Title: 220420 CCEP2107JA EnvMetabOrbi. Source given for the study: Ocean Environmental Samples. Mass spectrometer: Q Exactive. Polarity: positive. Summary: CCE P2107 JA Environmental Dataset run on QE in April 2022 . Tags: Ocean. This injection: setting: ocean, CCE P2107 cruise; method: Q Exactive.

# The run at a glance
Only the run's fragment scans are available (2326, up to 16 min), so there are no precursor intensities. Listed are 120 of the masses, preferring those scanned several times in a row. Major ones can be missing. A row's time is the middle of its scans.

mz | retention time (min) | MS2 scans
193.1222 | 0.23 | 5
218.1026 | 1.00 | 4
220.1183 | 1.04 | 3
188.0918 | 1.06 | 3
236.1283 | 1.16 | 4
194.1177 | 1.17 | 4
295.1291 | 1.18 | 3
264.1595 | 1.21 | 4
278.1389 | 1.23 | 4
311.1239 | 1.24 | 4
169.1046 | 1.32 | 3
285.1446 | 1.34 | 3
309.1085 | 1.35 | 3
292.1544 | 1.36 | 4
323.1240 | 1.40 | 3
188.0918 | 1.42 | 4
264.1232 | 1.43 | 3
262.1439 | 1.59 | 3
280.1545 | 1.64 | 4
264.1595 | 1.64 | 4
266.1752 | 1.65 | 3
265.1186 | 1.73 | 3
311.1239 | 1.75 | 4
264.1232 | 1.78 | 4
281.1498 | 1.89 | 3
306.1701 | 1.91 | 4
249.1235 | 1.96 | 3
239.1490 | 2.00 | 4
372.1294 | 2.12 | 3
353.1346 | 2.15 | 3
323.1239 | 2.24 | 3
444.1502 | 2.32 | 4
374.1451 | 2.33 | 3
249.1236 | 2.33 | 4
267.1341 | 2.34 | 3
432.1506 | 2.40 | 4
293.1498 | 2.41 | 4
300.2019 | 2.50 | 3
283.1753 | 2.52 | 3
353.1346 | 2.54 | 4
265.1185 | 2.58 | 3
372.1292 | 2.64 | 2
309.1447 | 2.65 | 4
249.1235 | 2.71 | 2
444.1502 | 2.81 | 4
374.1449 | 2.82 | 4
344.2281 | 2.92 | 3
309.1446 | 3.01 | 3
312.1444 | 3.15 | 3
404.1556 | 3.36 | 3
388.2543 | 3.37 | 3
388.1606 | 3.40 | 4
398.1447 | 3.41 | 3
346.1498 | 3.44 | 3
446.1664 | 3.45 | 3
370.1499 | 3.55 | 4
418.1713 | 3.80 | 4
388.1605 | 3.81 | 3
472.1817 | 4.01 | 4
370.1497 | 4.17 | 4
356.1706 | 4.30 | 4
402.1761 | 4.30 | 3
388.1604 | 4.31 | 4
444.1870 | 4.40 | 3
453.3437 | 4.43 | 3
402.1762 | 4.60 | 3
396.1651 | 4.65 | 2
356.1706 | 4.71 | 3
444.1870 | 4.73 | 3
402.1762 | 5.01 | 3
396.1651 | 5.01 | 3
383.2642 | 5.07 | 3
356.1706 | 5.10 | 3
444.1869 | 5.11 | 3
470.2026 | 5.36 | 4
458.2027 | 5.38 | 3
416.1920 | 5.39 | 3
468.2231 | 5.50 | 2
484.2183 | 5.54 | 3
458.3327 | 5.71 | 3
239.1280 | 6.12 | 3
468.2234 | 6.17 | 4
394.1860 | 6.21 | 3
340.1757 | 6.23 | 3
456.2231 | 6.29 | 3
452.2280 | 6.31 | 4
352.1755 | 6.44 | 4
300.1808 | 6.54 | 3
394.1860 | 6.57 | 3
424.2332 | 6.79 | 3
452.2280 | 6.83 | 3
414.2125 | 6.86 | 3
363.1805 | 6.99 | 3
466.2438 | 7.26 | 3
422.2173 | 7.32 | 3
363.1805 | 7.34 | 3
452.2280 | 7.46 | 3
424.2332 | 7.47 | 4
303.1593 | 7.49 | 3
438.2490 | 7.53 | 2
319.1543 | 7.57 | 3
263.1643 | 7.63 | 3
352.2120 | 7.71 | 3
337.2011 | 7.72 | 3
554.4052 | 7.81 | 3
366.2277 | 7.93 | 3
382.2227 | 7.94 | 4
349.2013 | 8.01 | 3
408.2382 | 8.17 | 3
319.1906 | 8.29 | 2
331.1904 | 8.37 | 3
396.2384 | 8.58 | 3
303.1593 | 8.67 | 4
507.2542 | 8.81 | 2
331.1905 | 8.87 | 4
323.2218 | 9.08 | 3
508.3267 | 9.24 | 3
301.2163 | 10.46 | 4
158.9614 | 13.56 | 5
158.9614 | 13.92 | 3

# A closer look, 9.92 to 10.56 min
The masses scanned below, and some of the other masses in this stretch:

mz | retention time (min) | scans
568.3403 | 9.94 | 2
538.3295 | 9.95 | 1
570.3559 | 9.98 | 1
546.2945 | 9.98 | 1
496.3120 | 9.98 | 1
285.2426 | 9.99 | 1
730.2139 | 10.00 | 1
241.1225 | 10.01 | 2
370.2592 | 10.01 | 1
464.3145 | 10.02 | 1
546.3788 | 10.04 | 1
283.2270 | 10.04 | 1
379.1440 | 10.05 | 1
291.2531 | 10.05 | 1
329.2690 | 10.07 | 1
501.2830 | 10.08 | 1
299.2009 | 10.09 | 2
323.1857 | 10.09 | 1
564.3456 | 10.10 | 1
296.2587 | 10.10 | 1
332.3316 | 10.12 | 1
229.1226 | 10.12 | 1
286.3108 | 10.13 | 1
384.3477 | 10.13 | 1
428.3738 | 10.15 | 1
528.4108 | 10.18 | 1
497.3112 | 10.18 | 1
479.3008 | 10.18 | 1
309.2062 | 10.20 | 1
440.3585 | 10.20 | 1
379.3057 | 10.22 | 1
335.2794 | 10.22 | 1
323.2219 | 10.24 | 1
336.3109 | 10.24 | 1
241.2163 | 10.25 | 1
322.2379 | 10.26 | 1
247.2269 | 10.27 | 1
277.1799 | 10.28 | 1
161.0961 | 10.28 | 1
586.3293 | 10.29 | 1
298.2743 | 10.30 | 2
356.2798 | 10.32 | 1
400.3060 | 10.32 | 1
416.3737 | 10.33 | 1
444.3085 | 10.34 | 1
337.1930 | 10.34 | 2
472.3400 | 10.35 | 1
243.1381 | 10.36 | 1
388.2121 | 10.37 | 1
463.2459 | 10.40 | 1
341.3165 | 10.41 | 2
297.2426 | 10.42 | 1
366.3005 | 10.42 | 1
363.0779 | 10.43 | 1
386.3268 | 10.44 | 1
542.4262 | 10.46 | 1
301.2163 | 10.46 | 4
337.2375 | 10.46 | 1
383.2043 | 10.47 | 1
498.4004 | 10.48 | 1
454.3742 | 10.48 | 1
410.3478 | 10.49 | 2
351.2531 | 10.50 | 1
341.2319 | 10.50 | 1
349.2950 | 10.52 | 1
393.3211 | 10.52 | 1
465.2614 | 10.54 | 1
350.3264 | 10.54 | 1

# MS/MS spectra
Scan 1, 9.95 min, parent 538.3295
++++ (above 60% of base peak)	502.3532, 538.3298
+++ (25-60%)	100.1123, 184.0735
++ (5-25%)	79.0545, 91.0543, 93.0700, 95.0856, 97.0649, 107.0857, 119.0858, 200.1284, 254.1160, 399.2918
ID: Ion formula probably C29H49NO6P+. Another ion of the same compound would help confirm this.

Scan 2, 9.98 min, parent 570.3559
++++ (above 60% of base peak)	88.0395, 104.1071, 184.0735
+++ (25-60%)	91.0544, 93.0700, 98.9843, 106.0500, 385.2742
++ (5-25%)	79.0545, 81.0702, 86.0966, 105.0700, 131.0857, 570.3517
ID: Lipid: LPC 22:5 (C30H52NO7P, [M+H]+). Double-bond position and branching are not determined.
Peaks:
- m/z 570.3517 C30H53NO7P+ precursor
- m/z 385.2742 C25H37O3+
- m/z 184.0735 C5H15NO4P+
- m/z 131.0857 C10H11+
- m/z 106.0500 C3H8NO3+
- m/z 105.0700 C8H9+
- m/z 104.1071 C5H14NO+
- m/z 98.9843 H4O4P+
- m/z 93.0700 C7H9+
- m/z 91.0544 C7H7+
- m/z 88.0395 C3H6NO2+
- m/z 86.0966 C5H12N+
- m/z 81.0702 C6H9+
- m/z 79.0545 C6H7+

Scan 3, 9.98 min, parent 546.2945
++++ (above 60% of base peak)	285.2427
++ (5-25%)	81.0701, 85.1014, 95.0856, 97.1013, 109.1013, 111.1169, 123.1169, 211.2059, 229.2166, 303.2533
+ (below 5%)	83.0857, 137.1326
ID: Tentatively the lipid SQMG 14:0 (C23H44O11S, [M+NH4]+). (p = 0.67).
Peaks:
- m/z 303.2533 C17H35O4+
- m/z 285.2427 C17H33O3+
- m/z 229.2166 C14H29O2+
- m/z 211.2059 C14H27O+
- m/z 123.1169 C9H15+
- m/z 111.1169 C8H15+
- m/z 109.1013 C8H13+
- m/z 97.1013 C7H13+
- m/z 95.0856 C7H11+
- m/z 85.1014 C6H13+
- m/z 81.0701 C6H9+

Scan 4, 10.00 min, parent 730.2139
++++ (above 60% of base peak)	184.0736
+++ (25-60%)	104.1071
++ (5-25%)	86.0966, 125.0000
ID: By mass alone: 104.1071 C5H14NO+, 86.0966 C5H12N+. Possible markers: 104.1071 (choline). No formula scored well. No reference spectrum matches.

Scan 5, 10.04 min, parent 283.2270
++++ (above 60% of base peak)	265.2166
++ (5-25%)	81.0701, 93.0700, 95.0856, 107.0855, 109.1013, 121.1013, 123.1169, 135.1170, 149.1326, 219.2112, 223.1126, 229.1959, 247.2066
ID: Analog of FA 18:2;O; mass difference -14.0157, -CH2. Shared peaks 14, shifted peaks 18. Likely C17H30O3, observed as [M+H]+. Suggests one CH2 fewer (demethylated form or lower homolog). The link is tentative.
Peaks:
- m/z 265.2166 C17H29O2+ (H2O lost)
- m/z 247.2066 C17H27O+ (2 H2O lost)
- m/z 229.1959 C17H25+ (3 H2O lost)
- m/z 219.2112 C16H27+ (CH2O2 + H2O lost)
- m/z 149.1326 C11H17+
- m/z 135.1170 C10H15+
- m/z 123.1169 C9H15+
- m/z 121.1013 C9H13+
- m/z 109.1013 C8H13+
- m/z 107.0855 C8H11+
- m/z 95.0856 C7H11+
- m/z 93.0700 C7H9+
- m/z 81.0701 C6H9+

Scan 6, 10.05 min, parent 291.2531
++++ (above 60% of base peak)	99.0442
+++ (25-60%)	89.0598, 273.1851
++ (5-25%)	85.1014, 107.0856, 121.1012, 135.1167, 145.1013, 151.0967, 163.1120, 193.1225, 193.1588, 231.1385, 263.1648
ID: Ion C16H35O4+, likely [M+H]+ of C16H34O4; structure open. (p = 0.91). Class: Organooxygen compounds.
Candidates for C16H34O4 [M+H]+, with the chance of each:
- 2-[2-(2-decoxyethoxy)ethoxy]ethanol, CCCCCCCCCCOCCOCCOCCO 0.26
- other 0.74
Peaks:
- m/z 193.1588 C13H21O+
- m/z 151.0967 C6H15O4+
- m/z 135.1167 C10H15+
- m/z 121.1012 C9H13+
- m/z 107.0856 C8H11+
- m/z 99.0442 C5H7O2+
- m/z 85.1014 C6H13+

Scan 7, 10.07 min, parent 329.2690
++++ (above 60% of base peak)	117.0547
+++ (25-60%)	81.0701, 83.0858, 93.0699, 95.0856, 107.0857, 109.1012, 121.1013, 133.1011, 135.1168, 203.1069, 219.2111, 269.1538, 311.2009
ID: Composition C19H37O4+; not identified further. (p = 0.98).
Peaks:
- m/z 219.2111 C16H27+
- m/z 135.1168 C10H15+
- m/z 133.1011 C10H13+
- m/z 121.1013 C9H13+
- m/z 117.0547 C5H9O3+
- m/z 109.1012 C8H13+
- m/z 107.0857 C8H11+
- m/z 95.0856 C7H11+
- m/z 93.0699 C7H9+
- m/z 83.0858 C6H11+
- m/z 81.0701 C6H9+

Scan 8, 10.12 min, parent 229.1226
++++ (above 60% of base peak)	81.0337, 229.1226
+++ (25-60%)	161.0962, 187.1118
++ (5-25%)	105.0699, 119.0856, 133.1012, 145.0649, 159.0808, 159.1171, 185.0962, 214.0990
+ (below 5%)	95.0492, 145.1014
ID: Composition C15H17O2+; not identified further. (p = 1.00).
Peaks:
- m/z 229.1226 C15H17O2+ precursor
- m/z 214.0990 C14H14O2+•
- m/z 187.1118 C13H15O+ (C2H2O lost)
- m/z 185.0962 C13H13O+ (C2H4O lost)
- m/z 161.0962 C11H13O+ (C4H4O lost)
- m/z 159.1171 C12H15+ (C3H2O2 lost)
- m/z 159.0808 C11H11O+ (C4H6O lost)
- m/z 145.1014 C11H13+ (C4H4O2 lost)
- m/z 145.0649 C10H9O+ (C5H8O lost)
- m/z 133.1012 C10H13+ (C5H4O2 lost)
- m/z 119.0856 C9H11+
- m/z 105.0699 C8H9+
- m/z 95.0492 C6H7O+
- m/z 81.0337 C5H5O+

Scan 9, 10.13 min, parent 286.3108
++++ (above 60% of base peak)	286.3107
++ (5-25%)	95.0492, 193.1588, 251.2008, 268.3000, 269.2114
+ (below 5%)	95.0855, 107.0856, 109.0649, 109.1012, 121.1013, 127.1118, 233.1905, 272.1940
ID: Mass differences fit H2O to 268.3000. No formula scored well. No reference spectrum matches.

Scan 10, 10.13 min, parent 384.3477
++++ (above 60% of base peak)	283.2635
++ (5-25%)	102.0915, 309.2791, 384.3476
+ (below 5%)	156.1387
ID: Ion formula probably C23H46NO3+. (p = 0.85).
Candidates for C23H45NO3 [M+H]+, with the chance of each:
- 2-[2-hydroxyethyl(methyl)amino]ethyl (Z)-octadec-9-enoate, CCCCCCCCC=CCCCCCCCC(=O)OCCN(C)CCO 0.10
- Serinolamide A, CCCCCCCCCCCCCC=CCCC(=O)N(C)C(CO)COC 0.03
- other 0.87
Peaks:
- m/z 384.3476 C23H46NO3+ precursor
- m/z 309.2791 C20H37O2+ (C3H9NO lost)
- m/z 283.2635 C18H35O2+
- m/z 102.0915 C5H12NO+

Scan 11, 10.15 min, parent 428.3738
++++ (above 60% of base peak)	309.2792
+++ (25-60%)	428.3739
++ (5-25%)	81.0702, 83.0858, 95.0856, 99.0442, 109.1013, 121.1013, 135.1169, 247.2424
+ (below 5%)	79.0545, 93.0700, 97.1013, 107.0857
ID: Composition C25H50NO4+; not identified further. (p = 0.91).
Peaks:
- m/z 428.3739 C25H50NO4+ precursor
- m/z 309.2792 C20H37O2+
- m/z 135.1169 C10H15+
- m/z 121.1013 C9H13+
- m/z 109.1013 C8H13+
- m/z 107.0857 C8H11+
- m/z 99.0442 C5H7O2+
- m/z 97.1013 C7H13+
- m/z 95.0856 C7H11+
- m/z 83.0858 C6H11+
- m/z 81.0702 C6H9+

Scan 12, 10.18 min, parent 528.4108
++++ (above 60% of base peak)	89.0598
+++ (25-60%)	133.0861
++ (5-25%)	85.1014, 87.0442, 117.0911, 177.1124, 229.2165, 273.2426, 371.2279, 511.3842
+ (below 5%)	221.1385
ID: Tentatively CCCCCCCCCCOCCOCCOCCOCCOCCOCCOCCOCCO or a related isomer (C26H54O9, [M+NH4]+). (p = 0.70). Class: Organooxygen compounds.
Peaks:
- m/z 511.3842 C26H55O9+ (NH3 lost)
- m/z 371.2279 C16H35O9+
- m/z 273.2426 C16H33O3+
- m/z 229.2165 C14H29O2+
- m/z 177.1124 C8H17O4+
- m/z 133.0861 C6H13O3+
- m/z 117.0911 C6H13O2+
- m/z 89.0598 C4H9O2+
- m/z 87.0442 C4H7O2+
- m/z 85.1014 C6H13+

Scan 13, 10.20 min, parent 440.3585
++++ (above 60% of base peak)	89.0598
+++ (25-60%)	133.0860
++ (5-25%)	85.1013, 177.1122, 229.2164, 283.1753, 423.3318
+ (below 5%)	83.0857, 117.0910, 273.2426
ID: Ion C22H50NO7+, likely [M+NH4]+ of C22H46O7; structure open. (p = 1.00). Class: Organooxygen compounds.
Candidates for C22H46O7 [M+NH4]+, with the chance of each:
- CCCCCCCCCCOCCOCCOCCOCCOCCOCCO 0.45
- CC(C)CCCCCCCOCCOCCOCCOCCOCCOCCO 0.06
- other 0.49
Peaks:
- m/z 423.3318 C22H47O7+ (NH3 lost)
- m/z 283.1753 C12H27O7+
- m/z 229.2164 C14H29O2+
- m/z 177.1122 C8H17O4+
- m/z 133.0860 C6H13O3+
- m/z 89.0598 C4H9O2+
- m/z 85.1013 C6H13+

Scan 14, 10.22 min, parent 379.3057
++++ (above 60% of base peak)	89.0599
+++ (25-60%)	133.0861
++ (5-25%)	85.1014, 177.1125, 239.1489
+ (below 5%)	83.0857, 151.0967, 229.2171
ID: Tentatively 2-[2-[2-[2-(2-decoxyethoxy)ethoxy]ethoxy]ethoxy]ethanol, CCCCCCCCCCOCCOCCOCCOCCOCCO or a related isomer (C20H42O6, [M+H]+). (p = 0.64). Class: Organooxygen compounds.
Peaks:
- m/z 239.1489 C10H23O6+
- m/z 177.1125 C8H17O4+
- m/z 133.0861 C6H13O3+
- m/z 89.0599 C4H9O2+
- m/z 85.1014 C6H13+
- m/z 83.0857 C6H11+

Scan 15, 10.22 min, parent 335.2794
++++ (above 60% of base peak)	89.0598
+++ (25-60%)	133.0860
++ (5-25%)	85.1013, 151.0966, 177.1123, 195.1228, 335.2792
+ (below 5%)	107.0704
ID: Ion C18H39O5+, likely [M+H]+ of C18H38O5; structure open. (p = 0.99). Class: Organooxygen compounds.
Peaks:
- m/z 335.2792 C18H39O5+ precursor
- m/z 195.1228 C8H19O5+
- m/z 151.0966 C6H15O4+
- m/z 107.0704 C4H11O3+
- m/z 85.1013 C6H13+

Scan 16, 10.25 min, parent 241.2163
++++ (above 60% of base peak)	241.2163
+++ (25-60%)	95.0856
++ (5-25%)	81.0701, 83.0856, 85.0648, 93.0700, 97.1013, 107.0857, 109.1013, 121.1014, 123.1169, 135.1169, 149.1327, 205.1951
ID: Composition C15H29O2+; not identified further. (p = 1.00).
Peaks:
- m/z 241.2163 C15H29O2+ precursor
- m/z 205.1951 C15H25+ (2 H2O lost)
- m/z 123.1169 C9H15+
- m/z 121.1014 C9H13+
- m/z 109.1013 C8H13+
- m/z 107.0857 C8H11+
- m/z 97.1013 C7H13+
- m/z 95.0856 C7H11+
- m/z 93.0700 C7H9+
- m/z 85.0648 C5H9O+
- m/z 83.0856 C6H11+
- m/z 81.0701 C6H9+

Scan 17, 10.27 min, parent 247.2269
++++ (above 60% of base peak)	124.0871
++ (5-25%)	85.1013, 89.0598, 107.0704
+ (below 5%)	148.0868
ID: Ion C14H31O3+, likely [M+H]+ of C14H30O3; structure open.

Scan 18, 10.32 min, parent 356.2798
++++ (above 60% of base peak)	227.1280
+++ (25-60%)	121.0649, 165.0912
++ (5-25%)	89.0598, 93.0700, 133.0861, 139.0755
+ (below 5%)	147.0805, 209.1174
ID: Composition C20H38NO4+; not identified further. (p = 1.00). Class: Benzene and substituted derivatives.
Peaks:
- m/z 227.1280 C12H19O4+
- m/z 165.0912 C10H13O2+
- m/z 139.0755 C8H11O2+
- m/z 121.0649 C8H9O+
- m/z 93.0700 C7H9+

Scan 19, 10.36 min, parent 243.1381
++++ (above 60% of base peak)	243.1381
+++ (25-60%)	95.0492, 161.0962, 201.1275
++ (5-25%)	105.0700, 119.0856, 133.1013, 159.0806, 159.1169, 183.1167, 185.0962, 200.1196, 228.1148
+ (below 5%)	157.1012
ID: Composition C16H19O2+; not identified further. (p = 1.00).
Peaks:
- m/z 243.1381 C16H19O2+ precursor
- m/z 228.1148 C15H16O2+•
- m/z 201.1275 C14H17O+ (C2H2O lost)
- m/z 200.1196 C14H16O+•
- m/z 185.0962 C13H13O+ (C3H6O lost)
- m/z 183.1167 C14H15+ (C2H4O2 lost)
- m/z 161.0962 C11H13O+ (C5H6O lost)
- m/z 159.1169 C12H15+ (C4H4O2 lost)
- m/z 159.0806 C11H11O+ (C5H8O lost)
- m/z 157.1012 C12H13+ (C4H6O2 lost)
- m/z 133.1013 C10H13+
- m/z 119.0856 C9H11+
- m/z 105.0700 C8H9+
- m/z 95.0492 C6H7O+

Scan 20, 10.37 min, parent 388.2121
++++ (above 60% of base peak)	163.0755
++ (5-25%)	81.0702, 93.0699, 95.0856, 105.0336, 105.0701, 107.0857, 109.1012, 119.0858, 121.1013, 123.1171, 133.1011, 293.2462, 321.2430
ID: Composition C22H30NO5+; not identified further. (p = 0.98).
Peaks:
- m/z 163.0755 C10H11O2+
- m/z 133.1011 C10H13+
- m/z 123.1171 C9H15+
- m/z 121.1013 C9H13+
- m/z 119.0858 C9H11+
- m/z 109.1012 C8H13+
- m/z 107.0857 C8H11+
- m/z 105.0701 C8H9+
- m/z 105.0336 C7H5O+
- m/z 95.0856 C7H11+
- m/z 93.0699 C7H9+
- m/z 81.0702 C6H9+

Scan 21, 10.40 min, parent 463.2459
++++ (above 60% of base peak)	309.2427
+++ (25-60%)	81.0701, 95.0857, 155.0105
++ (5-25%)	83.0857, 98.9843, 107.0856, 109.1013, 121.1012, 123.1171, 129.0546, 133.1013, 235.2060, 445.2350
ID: Ion formula probably C22H40O8P+. (p = 0.56).
Peaks:
- m/z 445.2350 C22H38O7P+ (H2O lost)
- m/z 309.2427 C19H33O3+
- m/z 235.2060 C16H27O+
- m/z 155.0105 C3H8O5P+
- m/z 133.1013 C10H13+
- m/z 129.0546 C6H9O3+
- m/z 123.1171 C9H15+
- m/z 121.1012 C9H13+
- m/z 109.1013 C8H13+
- m/z 107.0856 C8H11+
- m/z 98.9843 H4O4P+
- m/z 95.0857 C7H11+
- m/z 83.0857 C6H11+
- m/z 81.0701 C6H9+

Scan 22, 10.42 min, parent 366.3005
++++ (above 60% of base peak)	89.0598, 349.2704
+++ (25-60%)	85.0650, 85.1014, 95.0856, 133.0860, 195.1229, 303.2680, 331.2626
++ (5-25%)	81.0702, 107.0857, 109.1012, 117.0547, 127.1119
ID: Composition C22H40NO3+; not identified further. (p = 1.00).
Peaks:
- m/z 331.2626 C22H35O2+ (H2O + NH3 lost)
- m/z 303.2680 C21H35O+ (CH5NO2 lost)
- m/z 127.1119 C8H15O+
- m/z 117.0547 C5H9O3+
- m/z 109.1012 C8H13+
- m/z 107.0857 C8H11+
- m/z 95.0856 C7H11+
- m/z 85.1014 C6H13+
- m/z 85.0650 C5H9O+
- m/z 81.0702 C6H9+

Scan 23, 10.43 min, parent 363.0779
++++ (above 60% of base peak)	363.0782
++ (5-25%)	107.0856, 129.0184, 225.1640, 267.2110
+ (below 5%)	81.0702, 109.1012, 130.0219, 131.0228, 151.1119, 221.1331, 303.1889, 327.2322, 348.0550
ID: By mass alone: 151.1119 C10H15O+, 129.0184 C5H5O4+, 109.1012 C8H13+, 107.0856 C8H11+, 81.0702 C6H9+. No formula scored well. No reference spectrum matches.

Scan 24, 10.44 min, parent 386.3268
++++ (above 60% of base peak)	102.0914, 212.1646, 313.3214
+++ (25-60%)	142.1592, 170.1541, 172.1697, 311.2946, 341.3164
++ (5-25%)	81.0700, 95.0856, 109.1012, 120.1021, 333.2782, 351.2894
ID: Ion formula probably C22H44NO4+. Another ion of the same compound would help confirm this. (p = 0.75).
Peaks:
- m/z 351.2894 C22H39O3+ (H2O + NH3 lost)
- m/z 333.2782 C22H37O2+ (2 H2O + NH3 lost)
- m/z 311.2946 C20H39O2+ (C2H5NO2 lost)
- m/z 212.1646 C12H22NO2+
- m/z 172.1697 C10H22NO+
- m/z 170.1541 C10H20NO+
- m/z 142.1592 C9H20N+
- m/z 120.1021 C5H14NO2+
- m/z 109.1012 C8H13+
- m/z 102.0914 C5H12NO+
- m/z 95.0856 C7H11+
- m/z 81.0700 C6H9+

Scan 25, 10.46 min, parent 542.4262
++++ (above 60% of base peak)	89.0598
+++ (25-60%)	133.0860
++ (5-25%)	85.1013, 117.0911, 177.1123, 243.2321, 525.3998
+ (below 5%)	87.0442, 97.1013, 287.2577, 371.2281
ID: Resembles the [M+NH4]+ spectrum of Polidocanol (CCCCCCCCCCCCOCCOCCOCCOCCOCCOCCOCCOCCOCCO, m/z 600.4681); the precursor differs by -C3H6O. (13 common, 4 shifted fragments) Formula C27H56O9, [M+NH4]+. The formula is firmer than the structure.
Peaks:
- m/z 525.3998 C27H57O9+ (NH3 lost)
- m/z 371.2281 C16H35O9+
- m/z 243.2321 C15H31O2+
- m/z 177.1123 C8H17O4+
- m/z 133.0860 C6H13O3+
- m/z 117.0911 C6H13O2+
- m/z 97.1013 C7H13+
- m/z 89.0598 C4H9O2+
- m/z 87.0442 C4H7O2+
- m/z 85.1013 C6H13+

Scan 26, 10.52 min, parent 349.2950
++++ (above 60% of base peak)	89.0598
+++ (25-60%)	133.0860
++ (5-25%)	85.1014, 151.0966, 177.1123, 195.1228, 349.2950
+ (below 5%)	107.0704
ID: Composition C19H41O5+; not identified further. (p = 1.00). Class: Organooxygen compounds.
Peaks:
- m/z 349.2950 C19H41O5+ precursor
- m/z 195.1228 C8H19O5+
- m/z 151.0966 C6H15O4+
- m/z 107.0704 C4H11O3+
- m/z 85.1014 C6H13+

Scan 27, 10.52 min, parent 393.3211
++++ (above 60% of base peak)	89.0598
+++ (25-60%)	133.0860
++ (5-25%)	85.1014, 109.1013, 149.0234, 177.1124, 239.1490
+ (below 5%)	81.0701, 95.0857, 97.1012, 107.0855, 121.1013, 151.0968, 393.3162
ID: Ion C21H45O6+, likely [M+H]+ of C21H44O6; structure open. (p = 0.95). Class: Organooxygen compounds.
Candidates for C21H44O6 [M+H]+, with the chance of each:
- 2-[2-[2-[2-(2-undecoxyethoxy)ethoxy]ethoxy]ethoxy]ethanol, CCCCCCCCCCCOCCOCCOCCOCCOCCO 0.51
- CCCCCCCCC(C)COCCOCCOCCOCCOCCO 0.04
- CCCCCCCC(C)CCOCCOCCOCCOCCOCCO 0.03
- CCCCCCC(C)CCCOCCOCCOCCOCCOCCO 0.03
- other 0.39
Peaks:
- m/z 239.1490 C10H23O6+
- m/z 109.1013 C8H13+
- m/z 107.0855 C8H11+
- m/z 95.0857 C7H11+
- m/z 85.1014 C6H13+
- m/z 81.0701 C6H9+

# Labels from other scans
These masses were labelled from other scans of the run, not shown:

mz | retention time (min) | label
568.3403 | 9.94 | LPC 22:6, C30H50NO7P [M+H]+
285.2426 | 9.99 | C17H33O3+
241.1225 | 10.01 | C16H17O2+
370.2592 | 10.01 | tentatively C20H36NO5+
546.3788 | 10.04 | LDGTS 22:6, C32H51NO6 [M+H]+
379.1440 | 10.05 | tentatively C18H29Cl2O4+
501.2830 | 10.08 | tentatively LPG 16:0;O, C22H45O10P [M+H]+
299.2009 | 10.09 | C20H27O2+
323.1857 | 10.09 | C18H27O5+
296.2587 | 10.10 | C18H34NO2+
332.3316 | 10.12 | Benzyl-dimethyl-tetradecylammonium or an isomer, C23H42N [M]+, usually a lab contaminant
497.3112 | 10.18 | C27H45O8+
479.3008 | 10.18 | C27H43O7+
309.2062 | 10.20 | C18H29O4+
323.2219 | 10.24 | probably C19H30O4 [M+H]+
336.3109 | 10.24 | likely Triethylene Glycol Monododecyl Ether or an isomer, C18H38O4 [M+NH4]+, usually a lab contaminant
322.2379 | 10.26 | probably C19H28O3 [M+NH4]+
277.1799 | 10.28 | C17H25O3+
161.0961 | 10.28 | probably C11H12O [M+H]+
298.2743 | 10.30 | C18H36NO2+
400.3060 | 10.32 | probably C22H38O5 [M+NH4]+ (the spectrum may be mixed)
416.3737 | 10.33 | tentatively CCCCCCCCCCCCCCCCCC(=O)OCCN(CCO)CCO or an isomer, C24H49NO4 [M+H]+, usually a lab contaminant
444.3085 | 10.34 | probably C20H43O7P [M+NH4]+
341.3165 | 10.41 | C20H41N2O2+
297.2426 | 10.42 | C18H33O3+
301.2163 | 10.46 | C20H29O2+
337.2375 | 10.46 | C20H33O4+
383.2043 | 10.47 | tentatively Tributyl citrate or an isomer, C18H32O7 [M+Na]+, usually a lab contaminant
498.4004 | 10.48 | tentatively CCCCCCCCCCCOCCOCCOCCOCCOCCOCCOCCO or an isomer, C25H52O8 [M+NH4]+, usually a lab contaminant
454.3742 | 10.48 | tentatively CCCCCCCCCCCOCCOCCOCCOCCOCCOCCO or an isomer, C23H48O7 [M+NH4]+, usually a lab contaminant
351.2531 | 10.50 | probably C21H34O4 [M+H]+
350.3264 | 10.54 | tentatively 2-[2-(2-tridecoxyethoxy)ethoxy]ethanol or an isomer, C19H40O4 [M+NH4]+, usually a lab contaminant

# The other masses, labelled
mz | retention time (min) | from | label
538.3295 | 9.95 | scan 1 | tentatively C29H49NO6P+
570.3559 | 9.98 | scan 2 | LPC 22:5, C30H52NO7P [M+H]+
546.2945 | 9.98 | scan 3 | tentatively SQMG 14:0, C23H44O11S [M+NH4]+
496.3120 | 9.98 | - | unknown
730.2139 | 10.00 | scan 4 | unknown
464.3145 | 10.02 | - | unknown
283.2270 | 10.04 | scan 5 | probably C17H30O3 [M+H]+
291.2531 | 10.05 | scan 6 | probably C16H34O4 [M+H]+
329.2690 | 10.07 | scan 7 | C19H37O4+
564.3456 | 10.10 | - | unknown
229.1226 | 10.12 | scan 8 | C15H17O2+
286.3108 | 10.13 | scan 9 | unknown
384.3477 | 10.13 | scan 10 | tentatively C23H46NO3+
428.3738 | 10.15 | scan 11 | C25H50NO4+
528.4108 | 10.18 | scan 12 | tentatively CCCCCCCCCCOCCOCCOCCOCCOCCOCCOCCOCCO or an isomer, C26H54O9 [M+NH4]+, usually a lab contaminant
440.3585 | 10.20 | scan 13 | probably C22H46O7 [M+NH4]+
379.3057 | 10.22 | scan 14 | tentatively 2-[2-[2-[2-(2-decoxyethoxy)ethoxy]ethoxy]ethoxy]ethanol or an isomer, C20H42O6 [M+H]+, usually a lab contaminant
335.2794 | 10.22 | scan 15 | probably C18H38O5 [M+H]+
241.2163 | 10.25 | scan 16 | C15H29O2+
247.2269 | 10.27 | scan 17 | probably C14H30O3 [M+H]+
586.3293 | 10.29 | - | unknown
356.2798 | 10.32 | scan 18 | C20H38NO4+
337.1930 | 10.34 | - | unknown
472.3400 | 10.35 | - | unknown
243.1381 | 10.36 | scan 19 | C16H19O2+
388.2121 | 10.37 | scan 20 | C22H30NO5+
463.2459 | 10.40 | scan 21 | tentatively C22H40O8P+
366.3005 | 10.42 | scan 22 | C22H40NO3+
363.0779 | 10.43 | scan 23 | unknown
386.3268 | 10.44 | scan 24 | tentatively C22H44NO4+
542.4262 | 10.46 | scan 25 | probably C27H56O9 [M+NH4]+
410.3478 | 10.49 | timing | probably [M+NH4]+ of the molecule that gives 393.3211 (C21H44O6)
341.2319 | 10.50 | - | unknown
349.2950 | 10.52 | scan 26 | C19H41O5+
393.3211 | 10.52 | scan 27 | probably C21H44O6 [M+H]+
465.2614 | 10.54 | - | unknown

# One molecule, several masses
- At 10.52 min, 2 masses probably come from one molecule, C21H44O6: 393.3211 [M+H]+ and 410.3478 [M+NH4]+.